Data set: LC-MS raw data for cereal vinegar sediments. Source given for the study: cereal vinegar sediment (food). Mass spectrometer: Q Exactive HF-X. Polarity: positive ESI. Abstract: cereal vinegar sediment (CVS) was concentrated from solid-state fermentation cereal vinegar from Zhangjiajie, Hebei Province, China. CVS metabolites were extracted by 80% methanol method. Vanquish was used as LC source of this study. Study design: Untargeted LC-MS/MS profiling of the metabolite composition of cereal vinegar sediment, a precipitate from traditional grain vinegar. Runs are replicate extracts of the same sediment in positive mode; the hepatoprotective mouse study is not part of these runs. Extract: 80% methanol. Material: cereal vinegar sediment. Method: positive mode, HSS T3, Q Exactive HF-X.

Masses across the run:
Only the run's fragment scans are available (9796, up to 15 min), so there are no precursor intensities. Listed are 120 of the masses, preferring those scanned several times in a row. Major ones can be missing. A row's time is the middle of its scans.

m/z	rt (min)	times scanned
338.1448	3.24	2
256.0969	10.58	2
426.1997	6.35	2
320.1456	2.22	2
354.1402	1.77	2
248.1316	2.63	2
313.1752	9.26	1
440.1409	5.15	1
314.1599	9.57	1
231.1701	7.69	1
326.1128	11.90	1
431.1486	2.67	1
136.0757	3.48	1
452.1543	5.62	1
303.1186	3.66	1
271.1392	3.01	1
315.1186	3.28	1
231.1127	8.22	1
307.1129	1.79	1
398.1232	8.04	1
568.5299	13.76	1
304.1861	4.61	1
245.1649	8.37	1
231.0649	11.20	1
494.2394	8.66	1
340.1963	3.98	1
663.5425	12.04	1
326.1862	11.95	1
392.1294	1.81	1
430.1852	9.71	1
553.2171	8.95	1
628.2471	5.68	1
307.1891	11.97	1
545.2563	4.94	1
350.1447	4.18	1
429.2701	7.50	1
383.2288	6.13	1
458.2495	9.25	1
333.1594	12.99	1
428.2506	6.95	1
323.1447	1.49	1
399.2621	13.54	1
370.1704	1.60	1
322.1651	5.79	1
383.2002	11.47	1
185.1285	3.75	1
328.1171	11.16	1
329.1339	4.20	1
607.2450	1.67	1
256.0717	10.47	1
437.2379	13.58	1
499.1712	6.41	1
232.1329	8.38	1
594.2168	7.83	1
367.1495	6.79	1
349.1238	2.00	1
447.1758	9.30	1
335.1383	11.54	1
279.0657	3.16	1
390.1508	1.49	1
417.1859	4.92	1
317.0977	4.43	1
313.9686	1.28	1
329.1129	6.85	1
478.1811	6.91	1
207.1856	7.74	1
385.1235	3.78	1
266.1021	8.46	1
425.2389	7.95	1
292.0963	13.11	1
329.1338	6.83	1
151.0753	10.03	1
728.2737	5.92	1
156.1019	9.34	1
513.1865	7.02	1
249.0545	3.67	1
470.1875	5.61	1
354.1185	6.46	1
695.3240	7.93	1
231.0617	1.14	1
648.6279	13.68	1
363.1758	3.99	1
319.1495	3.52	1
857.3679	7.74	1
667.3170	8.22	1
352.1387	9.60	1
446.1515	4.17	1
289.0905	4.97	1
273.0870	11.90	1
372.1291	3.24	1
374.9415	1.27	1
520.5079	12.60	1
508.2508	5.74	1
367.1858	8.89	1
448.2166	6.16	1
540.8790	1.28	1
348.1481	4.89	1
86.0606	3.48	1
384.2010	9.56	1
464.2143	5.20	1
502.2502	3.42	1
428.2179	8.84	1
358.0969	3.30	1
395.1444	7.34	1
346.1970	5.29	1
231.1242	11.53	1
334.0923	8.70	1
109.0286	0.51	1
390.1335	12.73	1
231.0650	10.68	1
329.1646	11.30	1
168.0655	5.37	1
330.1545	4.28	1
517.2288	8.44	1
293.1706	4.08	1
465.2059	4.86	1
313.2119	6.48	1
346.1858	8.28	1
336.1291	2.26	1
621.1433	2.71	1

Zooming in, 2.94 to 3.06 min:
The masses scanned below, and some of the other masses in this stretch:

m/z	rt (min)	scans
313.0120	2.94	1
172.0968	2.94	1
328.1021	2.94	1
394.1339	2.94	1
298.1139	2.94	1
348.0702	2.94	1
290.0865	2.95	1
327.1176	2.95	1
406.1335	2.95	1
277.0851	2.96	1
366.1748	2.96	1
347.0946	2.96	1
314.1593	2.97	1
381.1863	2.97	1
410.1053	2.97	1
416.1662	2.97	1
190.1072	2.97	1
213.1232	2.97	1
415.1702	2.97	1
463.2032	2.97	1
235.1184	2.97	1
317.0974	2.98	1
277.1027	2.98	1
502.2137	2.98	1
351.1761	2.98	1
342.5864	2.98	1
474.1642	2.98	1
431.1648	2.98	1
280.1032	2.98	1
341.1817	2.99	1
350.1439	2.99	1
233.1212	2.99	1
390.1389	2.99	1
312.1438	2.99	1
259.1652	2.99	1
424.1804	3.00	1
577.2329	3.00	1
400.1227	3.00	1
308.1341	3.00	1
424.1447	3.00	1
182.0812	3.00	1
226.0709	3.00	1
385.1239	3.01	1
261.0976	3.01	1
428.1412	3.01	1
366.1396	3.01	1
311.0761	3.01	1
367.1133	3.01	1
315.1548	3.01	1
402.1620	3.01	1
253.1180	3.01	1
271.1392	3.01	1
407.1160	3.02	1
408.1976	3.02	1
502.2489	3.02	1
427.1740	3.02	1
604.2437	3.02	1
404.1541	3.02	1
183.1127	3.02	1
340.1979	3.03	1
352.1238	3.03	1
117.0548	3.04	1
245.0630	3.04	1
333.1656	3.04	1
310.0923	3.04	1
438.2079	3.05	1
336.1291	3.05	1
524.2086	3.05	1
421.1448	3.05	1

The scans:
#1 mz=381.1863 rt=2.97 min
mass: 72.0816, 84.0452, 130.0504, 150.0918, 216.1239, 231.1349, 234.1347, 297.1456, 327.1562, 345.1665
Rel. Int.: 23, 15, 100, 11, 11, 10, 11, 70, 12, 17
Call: Likely formula C15H28N2O9 ([M+H]+, ion C15H29N2O9+). Likely class: Carboxylic acids and derivatives.
Peaks:
- 72.0816: C4H10N+
- 84.0452: C4H6NO+
- 130.0504: C5H8NO3+
- 150.0918: C9H12NO+
- 216.1239: C10H18NO4+ loss of C5H11NO5
- 231.1349: C10H19N2O4+ loss of C5H10O5
- 234.1347: C10H20NO5+ loss of C5H9NO4
- 297.1456: C14H21N2O5+
- 327.1562: C15H23N2O6+ loss of 3 H2O
- 345.1665: C15H25N2O7+ loss of 2 H2O

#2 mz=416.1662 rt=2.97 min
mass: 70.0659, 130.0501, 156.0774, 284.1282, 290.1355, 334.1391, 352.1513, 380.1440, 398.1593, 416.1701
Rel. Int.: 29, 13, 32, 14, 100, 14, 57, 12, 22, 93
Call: Tentative composition C17H26N3O9+.
Peaks:
- 70.0659: C4H8N+
- 130.0501: C5H8NO3+
- 156.0774: C6H10N3O2+
- 290.1355: C11H20N3O6+ loss of C6H6O3
- 334.1391: C13H22N2O8+•
- 352.1513: C16H22N3O6+ loss of CH2O2 + H2O
- 416.1701: precursor

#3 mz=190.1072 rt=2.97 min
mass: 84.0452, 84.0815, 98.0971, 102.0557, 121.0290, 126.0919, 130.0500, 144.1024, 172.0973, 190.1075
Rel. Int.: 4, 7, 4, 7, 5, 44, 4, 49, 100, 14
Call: The ion is C8H16NO4+.
Peaks:
- 84.0452: C4H6NO+ loss of C4H10O3
- 84.0815: C5H10N+ loss of C3H6O4
- 98.0971: C6H12N+ loss of C2H4O4
- 102.0557: C4H8NO2+ loss of C4H8O2
- 126.0919: C7H12NO+ loss of CH2O2 + H2O
- 130.0500: C5H8NO3+ loss of C3H8O
- 144.1024: C7H14NO2+ loss of CH2O2
- 172.0973: C8H14NO3+ loss of H2O
- 190.1075: precursor

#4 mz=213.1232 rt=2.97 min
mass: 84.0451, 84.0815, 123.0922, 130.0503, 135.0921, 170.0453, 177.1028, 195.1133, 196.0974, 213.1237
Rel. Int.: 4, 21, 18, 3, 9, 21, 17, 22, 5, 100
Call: The ion is C10H17N2O3+.
Peaks:
- 84.0451: C4H6NO+ loss of C6H11NO2
- 84.0815: C5H10N+ loss of C5H7NO3
- 123.0922: C7H11N2+ loss of C3H6O3
- 130.0503: C5H8NO3+ loss of C5H9N
- 135.0921: C8H11N2+ loss of C2H6O3
- 177.1028: C10H13N2O+ loss of 2 H2O
- 195.1133: C10H15N2O2+ loss of H2O
- 196.0974: C10H14NO3+ loss of NH3
- 213.1237: precursor

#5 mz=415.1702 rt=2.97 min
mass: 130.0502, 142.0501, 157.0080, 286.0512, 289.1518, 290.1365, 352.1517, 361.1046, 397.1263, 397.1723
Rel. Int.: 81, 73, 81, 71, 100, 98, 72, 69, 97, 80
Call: Low-mass fragments fit 142.0501 C6H8NO3+, 130.0502 C5H8NO3+.

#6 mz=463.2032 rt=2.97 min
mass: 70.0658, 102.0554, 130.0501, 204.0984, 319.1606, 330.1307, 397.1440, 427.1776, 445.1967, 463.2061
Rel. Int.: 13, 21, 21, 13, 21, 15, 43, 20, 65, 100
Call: Low-mass fragments fit 130.0501 C5H8NO3+, 102.0554 C4H8NO2+, 70.0658 C4H8N+. Often a marker: 70.0658 (proline immonium); isomers are possible.

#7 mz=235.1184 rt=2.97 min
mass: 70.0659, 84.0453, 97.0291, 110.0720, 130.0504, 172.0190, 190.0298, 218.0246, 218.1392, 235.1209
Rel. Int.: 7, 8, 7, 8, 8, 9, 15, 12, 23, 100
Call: Low-mass fragments fit 110.0720 C5H8N3+, 84.0453 C4H6NO+, 70.0659 C4H8N+. Often a marker: 110.0720 (histidine immonium), 84.0453 (glutamate or glutamine fragment), 70.0659 (proline immonium); isomers are possible.

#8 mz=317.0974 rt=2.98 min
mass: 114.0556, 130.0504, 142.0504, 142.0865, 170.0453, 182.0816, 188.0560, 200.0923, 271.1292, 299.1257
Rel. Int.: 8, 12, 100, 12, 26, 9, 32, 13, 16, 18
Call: Likely formula C12H16N2O8 ([M+H]+, ion C12H17N2O8+).
Peaks:
- 114.0556: C5H8NO2+
- 130.0504: C5H8NO3+ loss of C7H9NO5
- 142.0504: C6H8NO3+ loss of C6H9NO5
- 142.0865: C7H12NO2+ loss of C5H5NO6
- 170.0453: C7H8NO4+ loss of C5H9NO4
- 182.0816: C9H12NO3+ loss of C3H5NO5
- 188.0560: C7H10NO5+ loss of C5H7NO3
- 200.0923: C9H14NO4+ loss of C3H3NO4

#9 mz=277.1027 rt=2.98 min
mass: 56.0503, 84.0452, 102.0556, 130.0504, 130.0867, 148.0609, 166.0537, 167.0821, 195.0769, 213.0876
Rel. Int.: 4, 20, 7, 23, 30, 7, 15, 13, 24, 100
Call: [M+H]+ of C10H16N2O7; a weak lead is .gamma.-Glutamyl-L-glutamic Acid, NC(CCC(=O)NC(CCC(=O)O)C(=O)O)C(=O)O or something close to it. Likely class: Carboxylic acids and derivatives.
Peaks:
- 84.0452: C4H6NO+ loss of C6H11NO6
- 102.0556: C4H8NO2+ loss of C6H9NO5
- 130.0504: C5H8NO3+ loss of C5H9NO4
- 130.0867: C6H12NO2+ loss of C4H5NO5
- 148.0609: C5H10NO4+ loss of C5H7NO3
- 167.0821: C8H11N2O2+ loss of C2H6O5
- 195.0769: C9H11N2O3+
- 213.0876: C9H13N2O4+ loss of CH2O2 + H2O

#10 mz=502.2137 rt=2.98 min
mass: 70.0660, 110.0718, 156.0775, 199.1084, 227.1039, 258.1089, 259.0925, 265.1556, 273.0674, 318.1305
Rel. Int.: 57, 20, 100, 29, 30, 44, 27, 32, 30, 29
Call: Likely formula C20H31N5O10 ([M+H]+, ion C20H32N5O10+).
Peaks:
- 70.0660: C4H8N+
- 110.0718: C5H8N3+
- 156.0775: C6H10N3O2+
- 199.1084: C9H15N2O3+
- 227.1039: C10H15N2O4+
- 258.1089: C10H16N3O5+
- 259.0925: C8H13N5O5+•
- 265.1556: C14H21N2O3+
- 273.0674: C17H9N2O2+
- 318.1305: C12H20N3O7+ loss of C8H12N2O3

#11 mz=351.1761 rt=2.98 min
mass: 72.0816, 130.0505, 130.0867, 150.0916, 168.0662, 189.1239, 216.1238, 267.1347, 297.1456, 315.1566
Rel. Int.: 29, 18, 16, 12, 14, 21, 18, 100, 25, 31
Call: Likely formula C14H26N2O8 ([M+H]+, ion C14H27N2O8+).
Peaks:
- 72.0816: C4H10N+
- 130.0505: C5H8NO3+
- 130.0867: C6H12NO2+
- 150.0916: C9H12NO+
- 168.0662: C8H10NO3+
- 189.1239: C8H17N2O3+ loss of C6H10O5
- 216.1238: C10H18NO4+ loss of C4H9NO4
- 267.1347: C13H19N2O4+
- 297.1456: C14H21N2O5+ loss of 3 H2O
- 315.1566: C14H23N2O6+ loss of 2 H2O

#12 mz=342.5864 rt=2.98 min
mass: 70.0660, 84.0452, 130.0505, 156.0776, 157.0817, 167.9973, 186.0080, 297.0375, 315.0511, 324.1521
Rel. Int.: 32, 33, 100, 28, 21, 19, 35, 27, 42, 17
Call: Low-mass fragments fit 130.0505 C5H8NO3+, 84.0452 C4H6NO+, 70.0660 C4H8N+. Often a marker: 84.0452 (glutamate or glutamine fragment), 70.0660 (proline immonium); isomers are possible.

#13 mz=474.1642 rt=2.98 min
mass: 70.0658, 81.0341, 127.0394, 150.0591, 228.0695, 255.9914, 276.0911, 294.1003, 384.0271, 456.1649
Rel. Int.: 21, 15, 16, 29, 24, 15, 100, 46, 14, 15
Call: Likely formula C17H31NO12S ([M+H]+, ion C17H32NO12S+).
Peaks:
- 70.0658: C4H8N+
- 81.0341: C5H5O+
- 127.0394: C6H7O3+
- 150.0591: C5H12NO2S+
- 228.0695: C10H14NO3S+
- 255.9914: C9H6NO6S+
- 276.0911: C11H18NO5S+ loss of C6H14O7

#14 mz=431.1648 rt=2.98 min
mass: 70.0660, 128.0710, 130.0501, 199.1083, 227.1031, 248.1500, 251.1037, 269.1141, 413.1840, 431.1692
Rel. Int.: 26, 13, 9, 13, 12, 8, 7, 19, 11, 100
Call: Neutral losses: C6H10O5 to 269.1141, C6H12O6 to 251.1037. Low-mass fragments fit 130.0501 C5H8NO3+, 128.0710 C6H10NO2+, 70.0660 C4H8N+. Often a marker: 70.0660 (proline immonium); isomers are possible.

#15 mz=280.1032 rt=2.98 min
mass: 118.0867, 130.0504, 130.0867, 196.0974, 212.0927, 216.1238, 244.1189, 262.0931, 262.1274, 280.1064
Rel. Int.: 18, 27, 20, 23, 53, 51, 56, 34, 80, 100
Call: Neutral losses: H2O to 262.0931. Low-mass fragments fit 130.0867 C6H12NO2+, 130.0504 C5H8NO3+, 118.0867 C5H12NO2+.

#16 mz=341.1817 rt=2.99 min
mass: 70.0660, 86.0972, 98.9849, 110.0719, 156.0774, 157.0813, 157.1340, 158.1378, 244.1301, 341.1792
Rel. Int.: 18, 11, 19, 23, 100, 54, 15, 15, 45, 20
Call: Low-mass fragments fit 157.1340 C8H17N2O+, 156.0774 C6H10N3O2+, 110.0719 C5H8N3+, 86.0972 C5H12N+, 70.0660 C4H8N+. Often a marker: 110.0719 (histidine immonium), 70.0660 (proline immonium); isomers are possible.

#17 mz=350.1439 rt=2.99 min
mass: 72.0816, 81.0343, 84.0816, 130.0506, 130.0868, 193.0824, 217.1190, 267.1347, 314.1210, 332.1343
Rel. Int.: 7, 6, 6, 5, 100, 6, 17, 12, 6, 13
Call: Tentative composition C14H24NO9+. Another ion of the same compound would help confirm this.
Peaks:
- 72.0816: C4H10N+
- 81.0343: C5H5O+
- 84.0816: C5H10N+
- 130.0506: C5H8NO3+
- 130.0868: C6H12NO2+
- 332.1343: C14H22NO8+ loss of H2O

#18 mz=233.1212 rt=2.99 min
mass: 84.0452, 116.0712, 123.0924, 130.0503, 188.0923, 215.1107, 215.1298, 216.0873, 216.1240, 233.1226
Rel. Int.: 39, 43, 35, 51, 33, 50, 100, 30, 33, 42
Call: Tentative composition C10H18NO5+. What was isolated is the M+1 isotope of that ion.

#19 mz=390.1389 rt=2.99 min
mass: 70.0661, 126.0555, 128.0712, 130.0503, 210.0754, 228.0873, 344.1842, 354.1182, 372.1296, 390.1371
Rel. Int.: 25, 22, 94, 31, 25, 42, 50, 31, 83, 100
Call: Neutral losses: H2O to 372.1296, C6H10O5 to 228.0873. Low-mass fragments fit 130.0503 C5H8NO3+, 128.0712 C6H10NO2+, 126.0555 C6H8NO2+, 70.0661 C4H8N+. Often a marker: 70.0661 (proline immonium); isomers are possible.

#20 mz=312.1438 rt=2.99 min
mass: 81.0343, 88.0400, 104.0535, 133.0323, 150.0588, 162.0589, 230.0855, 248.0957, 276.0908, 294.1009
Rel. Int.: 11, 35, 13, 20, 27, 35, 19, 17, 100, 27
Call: Low-mass fragments fit 88.0400 C3H6NO2+, 81.0343 C5H5O+.

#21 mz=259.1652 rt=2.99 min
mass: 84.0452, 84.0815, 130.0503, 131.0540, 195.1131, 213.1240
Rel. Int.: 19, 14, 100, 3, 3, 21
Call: Likely formula C12H22N2O4 ([M+H]+, ion C12H23N2O4+). Likely class: Carboxylic acids and derivatives.
Peaks:
- 84.0452: C4H6NO+ loss of C8H17NO3
- 84.0815: C5H10N+ loss of C7H13NO4
- 130.0503: C5H8NO3+ loss of C7H15NO
- 213.1240: C10H17N2O3+ loss of C2H6O

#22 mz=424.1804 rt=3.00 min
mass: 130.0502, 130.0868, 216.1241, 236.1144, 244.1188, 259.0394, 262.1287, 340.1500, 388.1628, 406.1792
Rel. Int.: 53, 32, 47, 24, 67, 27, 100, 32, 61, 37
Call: Likely formula C17H29NO11 ([M+H]+, ion C17H30NO11+).
Peaks:
- 130.0502: C5H8NO3+
- 130.0868: C6H12NO2+
- 216.1241: C10H18NO4+
- 236.1144: C9H18NO6+ loss of C8H12O5
- 244.1188: C11H18NO5+ loss of C6H12O6
- 262.1287: C11H20NO6+ loss of C6H10O5
- 388.1628: C17H26NO9+ loss of 2 H2O

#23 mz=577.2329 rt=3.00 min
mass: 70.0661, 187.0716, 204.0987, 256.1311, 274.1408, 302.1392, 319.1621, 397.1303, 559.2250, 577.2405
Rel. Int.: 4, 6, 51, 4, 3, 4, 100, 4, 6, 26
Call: Tentative formulas, best first: C27H37N4O8S+ 0.14.

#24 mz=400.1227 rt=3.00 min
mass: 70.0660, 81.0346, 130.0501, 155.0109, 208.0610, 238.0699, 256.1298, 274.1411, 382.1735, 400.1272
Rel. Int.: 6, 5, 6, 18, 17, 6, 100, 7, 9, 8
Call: Low-mass fragments fit 130.0501 C5H8NO3+, 70.0660 C4H8N+.

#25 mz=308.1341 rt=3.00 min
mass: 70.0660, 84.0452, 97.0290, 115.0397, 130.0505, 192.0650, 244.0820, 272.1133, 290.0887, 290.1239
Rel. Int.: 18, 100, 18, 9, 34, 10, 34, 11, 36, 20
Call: The ion is C12H22NO8+.
Peaks:
- 70.0660: C4H8N+
- 84.0452: C4H6NO+
- 97.0290: C5H5O2+
- 115.0397: C5H7O3+ loss of C7H15NO5
- 130.0505: C5H8NO3+ loss of C7H14O5
- 244.0820: C10H14NO6+
- 272.1133: C12H18NO6+ loss of 2 H2O
- 290.1239: C12H20NO7+ loss of H2O

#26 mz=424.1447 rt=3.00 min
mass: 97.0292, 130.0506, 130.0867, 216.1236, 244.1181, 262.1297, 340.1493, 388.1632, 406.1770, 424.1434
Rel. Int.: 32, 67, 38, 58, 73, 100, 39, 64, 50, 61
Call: Low-mass fragments fit 130.0867 C6H12NO2+, 130.0506 C5H8NO3+, 97.0292 C5H5O2+.

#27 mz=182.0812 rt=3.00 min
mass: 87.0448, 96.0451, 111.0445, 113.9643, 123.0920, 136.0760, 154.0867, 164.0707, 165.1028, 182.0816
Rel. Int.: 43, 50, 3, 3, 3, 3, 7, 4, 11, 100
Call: The ion is C9H12NO3+.
Peaks:
- 87.0448: C4H7O2+ loss of C5H5NO
- 96.0451: C5H6NO+ loss of C4H6O2
- 111.0445: C6H7O2+ loss of C3H5NO
- 136.0760: C8H10NO+ loss of CH2O2
- 154.0867: C8H12NO2+ loss of CO
- 164.0707: C9H10NO2+ loss of H2O
- 182.0816: precursor

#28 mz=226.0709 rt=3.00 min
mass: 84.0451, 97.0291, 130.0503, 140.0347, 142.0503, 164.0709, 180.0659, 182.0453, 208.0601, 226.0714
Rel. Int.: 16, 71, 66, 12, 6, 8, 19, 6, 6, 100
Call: The ion is C10H12NO5+. Likely class: Carboxylic acids and derivatives.
Peaks:
- 84.0451: C4H6NO+ loss of C6H6O4
- 97.0291: C5H5O2+ loss of C5H7NO3
- 130.0503: C5H8NO3+ loss of C5H4O2
- 140.0347: C6H6NO3+ loss of C4H6O2
- 142.0503: C6H8NO3+ loss of C4H4O2
- 164.0709: C9H10NO2+ loss of CH2O3
- 180.0659: C9H10NO3+ loss of CH2O2
- 182.0453: C8H8NO4+ loss of C2H4O
- 226.0714: precursor

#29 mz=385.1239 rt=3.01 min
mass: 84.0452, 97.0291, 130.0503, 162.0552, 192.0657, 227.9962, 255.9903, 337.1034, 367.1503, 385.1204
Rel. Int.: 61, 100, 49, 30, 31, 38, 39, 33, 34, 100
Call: Tentative formulas, best first: C16H21N2O9+ 0.80. The first would be C16H20N2O9 as [M+H]+. Assuming C16H21N2O9+: assigned ions: 337.1034 C15H17N2O7+, 192.0657 C10H10NO3+, 162.0552 C9H8NO2+, 130.0503 C5H8NO3+, 97.0291 C5H5O2+, 84.0452 C4H6NO+.

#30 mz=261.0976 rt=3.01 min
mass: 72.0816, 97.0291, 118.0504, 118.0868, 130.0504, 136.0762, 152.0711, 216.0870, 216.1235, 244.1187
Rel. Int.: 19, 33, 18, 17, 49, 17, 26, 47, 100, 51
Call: Low-mass fragments fit 152.0711 C8H10NO2+, 136.0762 C8H10NO+, 130.0504 C5H8NO3+, 118.0868 C5H12NO2+, 118.0504 C4H8NO3+, 97.0291 C5H5O2+, 72.0816 C4H10N+. Often a marker: 136.0762 (tyrosine immonium); isomers are possible.

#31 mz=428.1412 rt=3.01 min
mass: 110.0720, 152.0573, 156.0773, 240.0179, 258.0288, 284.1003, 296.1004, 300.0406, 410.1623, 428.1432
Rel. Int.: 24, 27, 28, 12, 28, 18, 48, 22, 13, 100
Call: Neutral losses: C5H8O4 to 296.1004. Low-mass fragments fit 156.0773 C6H10N3O2+, 110.0720 C5H8N3+. Often a marker: 110.0720 (histidine immonium); isomers are possible.

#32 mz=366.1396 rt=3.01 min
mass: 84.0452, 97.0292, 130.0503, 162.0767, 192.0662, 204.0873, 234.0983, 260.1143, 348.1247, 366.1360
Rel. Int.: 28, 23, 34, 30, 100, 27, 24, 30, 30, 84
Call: Neutral losses: C5H8O4 to 234.0983, C6H10O5 to 204.0873. Low-mass fragments fit 130.0503 C5H8NO3+, 97.0292 C5H5O2+, 84.0452 C4H6NO+. Often a marker: 84.0452 (glutamate or glutamine fragment); isomers are possible.

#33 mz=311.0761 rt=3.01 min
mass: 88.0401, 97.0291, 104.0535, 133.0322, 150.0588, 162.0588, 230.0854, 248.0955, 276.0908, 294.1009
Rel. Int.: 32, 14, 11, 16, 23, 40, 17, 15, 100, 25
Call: Low-mass fragments fit 97.0291 C5H5O2+, 88.0401 C3H6NO2+.

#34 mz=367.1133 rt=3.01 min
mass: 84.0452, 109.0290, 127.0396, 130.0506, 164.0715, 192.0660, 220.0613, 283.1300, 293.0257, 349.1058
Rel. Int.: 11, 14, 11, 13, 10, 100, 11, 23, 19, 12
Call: Tentative formulas, best first: C16H19N2O8+ 0.86. The first would be C16H18N2O8 as [M+H]+. Assuming C16H19N2O8+: assigned product ions: 349.1058 C16H17N2O7+, 283.1300 C13H19N2O5+, 220.0613 C11H10NO4+, 192.0660 C10H10NO3+, 164.0715 C9H10NO2+, 130.0506 C5H8NO3+, 127.0396 C6H7O3+, 109.0290 C6H5O2+, 84.0452 C4H6NO+.

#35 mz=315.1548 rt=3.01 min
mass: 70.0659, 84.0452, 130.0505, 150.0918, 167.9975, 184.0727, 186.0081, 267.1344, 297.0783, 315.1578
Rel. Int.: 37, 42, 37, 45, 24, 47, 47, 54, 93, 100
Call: Low-mass fragments fit 150.0918 C9H12NO+, 130.0505 C5H8NO3+, 84.0452 C4H6NO+, 70.0659 C4H8N+. Often a marker: 84.0452 (glutamate or glutamine fragment), 70.0659 (proline immonium); isomers are possible.

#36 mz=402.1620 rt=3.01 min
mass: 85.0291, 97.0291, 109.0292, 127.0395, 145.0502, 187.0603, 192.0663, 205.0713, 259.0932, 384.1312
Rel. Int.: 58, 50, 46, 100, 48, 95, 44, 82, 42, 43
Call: The ion is C14H28NO12+.
Peaks:
- 85.0291: C4H5O2+
- 97.0291: C5H5O2+
- 109.0292: C6H5O2+
- 127.0395: C6H7O3+
- 145.0502: C6H9O4+
- 187.0603: C8H11O5+
- 192.0663: C10H10NO3+
- 205.0713: C8H13O6+ loss of C6H15NO6

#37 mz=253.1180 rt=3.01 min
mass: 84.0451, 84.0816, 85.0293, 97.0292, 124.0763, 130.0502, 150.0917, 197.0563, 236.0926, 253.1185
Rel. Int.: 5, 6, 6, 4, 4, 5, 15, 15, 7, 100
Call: The ion is C12H17N2O4+.
Peaks:
- 84.0451: C4H6NO+ loss of C8H11NO3
- 84.0816: C5H10N+ loss of C7H7NO4
- 85.0293: C4H5O2+ loss of C8H12N2O2
- 97.0292: C5H5O2+ loss of C7H12N2O2
- 124.0763: C7H10NO+ loss of C5H7NO3
- 130.0502: C5H8NO3+ loss of C7H9NO
- 150.0917: C9H12NO+ loss of C3H5NO3
- 197.0563: C8H9N2O4+ loss of C4H8
- 236.0926: C12H14NO4+ loss of NH3
- 253.1185: precursor

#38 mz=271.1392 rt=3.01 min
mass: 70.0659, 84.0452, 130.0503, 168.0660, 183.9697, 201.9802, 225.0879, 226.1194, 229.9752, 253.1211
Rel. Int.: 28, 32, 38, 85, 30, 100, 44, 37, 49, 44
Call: Neutral losses: CH3NO to 226.1194. Low-mass fragments fit 168.0660 C8H10NO3+, 130.0503 C5H8NO3+, 84.0452 C4H6NO+, 70.0659 C4H8N+. Often a marker: 84.0452 (glutamate or glutamine fragment), 70.0659 (proline immonium); isomers are possible.

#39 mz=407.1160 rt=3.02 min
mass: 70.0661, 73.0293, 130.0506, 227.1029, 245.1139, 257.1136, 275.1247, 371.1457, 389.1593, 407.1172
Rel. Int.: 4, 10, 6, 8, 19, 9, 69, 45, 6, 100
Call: Tentative composition C14H24NaO12+. Another ion of the same compound would help confirm this.

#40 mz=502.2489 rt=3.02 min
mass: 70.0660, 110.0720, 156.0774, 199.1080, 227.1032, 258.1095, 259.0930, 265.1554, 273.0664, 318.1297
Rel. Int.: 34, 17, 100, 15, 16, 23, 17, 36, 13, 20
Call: Likely formula C21H35N5O9 ([M+H]+, ion C21H36N5O9+).
Peaks:
- 70.0660: C4H8N+
- 110.0720: C5H8N3+
- 156.0774: C6H10N3O2+
- 199.1080: C9H15N2O3+
- 227.1032: C10H15N2O4+
- 258.1095: C10H16N3O5+
- 259.0930: C10H15N2O6+
- 265.1554: C14H21N2O3+
- 273.0664: C17H9N2O2+

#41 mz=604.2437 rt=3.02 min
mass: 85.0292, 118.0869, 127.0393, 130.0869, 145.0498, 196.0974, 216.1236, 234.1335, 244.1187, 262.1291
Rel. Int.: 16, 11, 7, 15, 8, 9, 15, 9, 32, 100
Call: Likely formula C23H41NO17 ([M+H]+, ion C23H42NO17+).
Peaks:
- 85.0292: C4H5O2+
- 118.0869: C5H12NO2+
- 127.0393: C6H7O3+
- 130.0869: C6H12NO2+
- 145.0498: C6H9O4+
- 196.0974: C10H14NO3+
- 216.1236: C10H18NO4+
- 244.1187: C11H18NO5+
- 262.1291: C11H20NO6+

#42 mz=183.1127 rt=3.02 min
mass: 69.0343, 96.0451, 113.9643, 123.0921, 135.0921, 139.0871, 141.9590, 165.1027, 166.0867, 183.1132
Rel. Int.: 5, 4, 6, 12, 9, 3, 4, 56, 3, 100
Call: Likely formula C9H14N2O2 ([M+H]+, ion C9H15N2O2+).
Peaks:
- 69.0343: C4H5O+ loss of C5H10N2O
- 96.0451: C5H6NO+ loss of C4H9NO
- 123.0921: C7H11N2+ loss of C2H4O2
- 135.0921: C8H11N2+ loss of CH4O2
- 139.0871: C7H11N2O+ loss of C2H4O
- 165.1027: C9H13N2O+ loss of H2O
- 166.0867: C9H12NO2+ loss of NH3
- 183.1132: precursor

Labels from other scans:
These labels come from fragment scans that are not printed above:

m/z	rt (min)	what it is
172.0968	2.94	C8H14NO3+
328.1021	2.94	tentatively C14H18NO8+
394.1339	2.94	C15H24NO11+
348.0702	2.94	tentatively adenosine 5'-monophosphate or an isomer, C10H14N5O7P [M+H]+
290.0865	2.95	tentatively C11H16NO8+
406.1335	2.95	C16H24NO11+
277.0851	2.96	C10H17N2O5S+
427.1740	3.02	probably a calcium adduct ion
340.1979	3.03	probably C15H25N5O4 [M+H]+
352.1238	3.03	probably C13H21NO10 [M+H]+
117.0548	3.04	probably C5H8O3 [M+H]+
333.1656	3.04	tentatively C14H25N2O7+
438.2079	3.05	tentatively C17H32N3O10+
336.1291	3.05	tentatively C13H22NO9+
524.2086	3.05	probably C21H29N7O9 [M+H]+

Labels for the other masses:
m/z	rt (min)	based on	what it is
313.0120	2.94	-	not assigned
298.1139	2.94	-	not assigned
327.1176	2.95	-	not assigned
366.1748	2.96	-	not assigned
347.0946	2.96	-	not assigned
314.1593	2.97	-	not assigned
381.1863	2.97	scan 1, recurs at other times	probably C15H28N2O9 [M+H]+ (perhaps background, or a peak's tail)
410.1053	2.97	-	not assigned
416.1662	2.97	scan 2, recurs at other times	tentatively C17H26N3O9+ (perhaps background, or a peak's tail)
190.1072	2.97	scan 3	C8H16NO4+
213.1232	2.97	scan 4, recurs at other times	C10H17N2O3+ (perhaps background, or a peak's tail)
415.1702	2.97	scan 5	not assigned
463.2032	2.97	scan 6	not assigned
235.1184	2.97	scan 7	not assigned
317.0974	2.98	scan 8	probably C12H16N2O8 [M+H]+
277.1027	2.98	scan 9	tentatively .gamma.-Glutamyl-L-glutamic Acid or an isomer, C10H16N2O7 [M+H]+
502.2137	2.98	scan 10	probably C20H31N5O10 [M+H]+
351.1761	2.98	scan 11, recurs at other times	probably C14H26N2O8 [M+H]+ (perhaps background, or a peak's tail)
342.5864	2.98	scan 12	not assigned
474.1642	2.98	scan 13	probably C17H31NO12S [M+H]+
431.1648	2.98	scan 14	not assigned
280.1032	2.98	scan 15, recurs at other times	not assigned (perhaps background, or a peak's tail)
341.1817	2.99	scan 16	not assigned
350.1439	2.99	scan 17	tentatively C14H24NO9+
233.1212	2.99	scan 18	perhaps an isotope peak of C10H18NO5+
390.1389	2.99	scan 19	not assigned
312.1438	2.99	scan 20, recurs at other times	not assigned (perhaps background, or a peak's tail)
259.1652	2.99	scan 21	probably C12H22N2O4 [M+H]+
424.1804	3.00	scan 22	probably C17H29NO11 [M+H]+
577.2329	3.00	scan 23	not assigned
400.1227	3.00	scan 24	not assigned
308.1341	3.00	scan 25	C12H22NO8+
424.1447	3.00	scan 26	not assigned
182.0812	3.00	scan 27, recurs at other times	C9H12NO3+ (perhaps background, or a peak's tail)
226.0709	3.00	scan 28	C10H12NO5+
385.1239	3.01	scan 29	not assigned
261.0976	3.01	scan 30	not assigned
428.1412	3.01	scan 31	not assigned
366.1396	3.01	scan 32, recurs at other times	not assigned (perhaps background, or a peak's tail)
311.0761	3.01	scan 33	not assigned
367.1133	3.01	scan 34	not assigned
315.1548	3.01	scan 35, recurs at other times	not assigned (perhaps background, or a peak's tail)
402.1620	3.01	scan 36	C14H28NO12+
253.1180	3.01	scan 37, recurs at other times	C12H17N2O4+ (perhaps background, or a peak's tail)
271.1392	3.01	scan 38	not assigned
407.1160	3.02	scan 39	tentatively C14H24NaO12+
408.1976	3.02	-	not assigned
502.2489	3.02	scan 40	probably C21H35N5O9 [M+H]+
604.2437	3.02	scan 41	probably C23H41NO17 [M+H]+
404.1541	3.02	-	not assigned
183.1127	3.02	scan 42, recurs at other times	probably C9H14N2O2 [M+H]+ (perhaps background, or a peak's tail)
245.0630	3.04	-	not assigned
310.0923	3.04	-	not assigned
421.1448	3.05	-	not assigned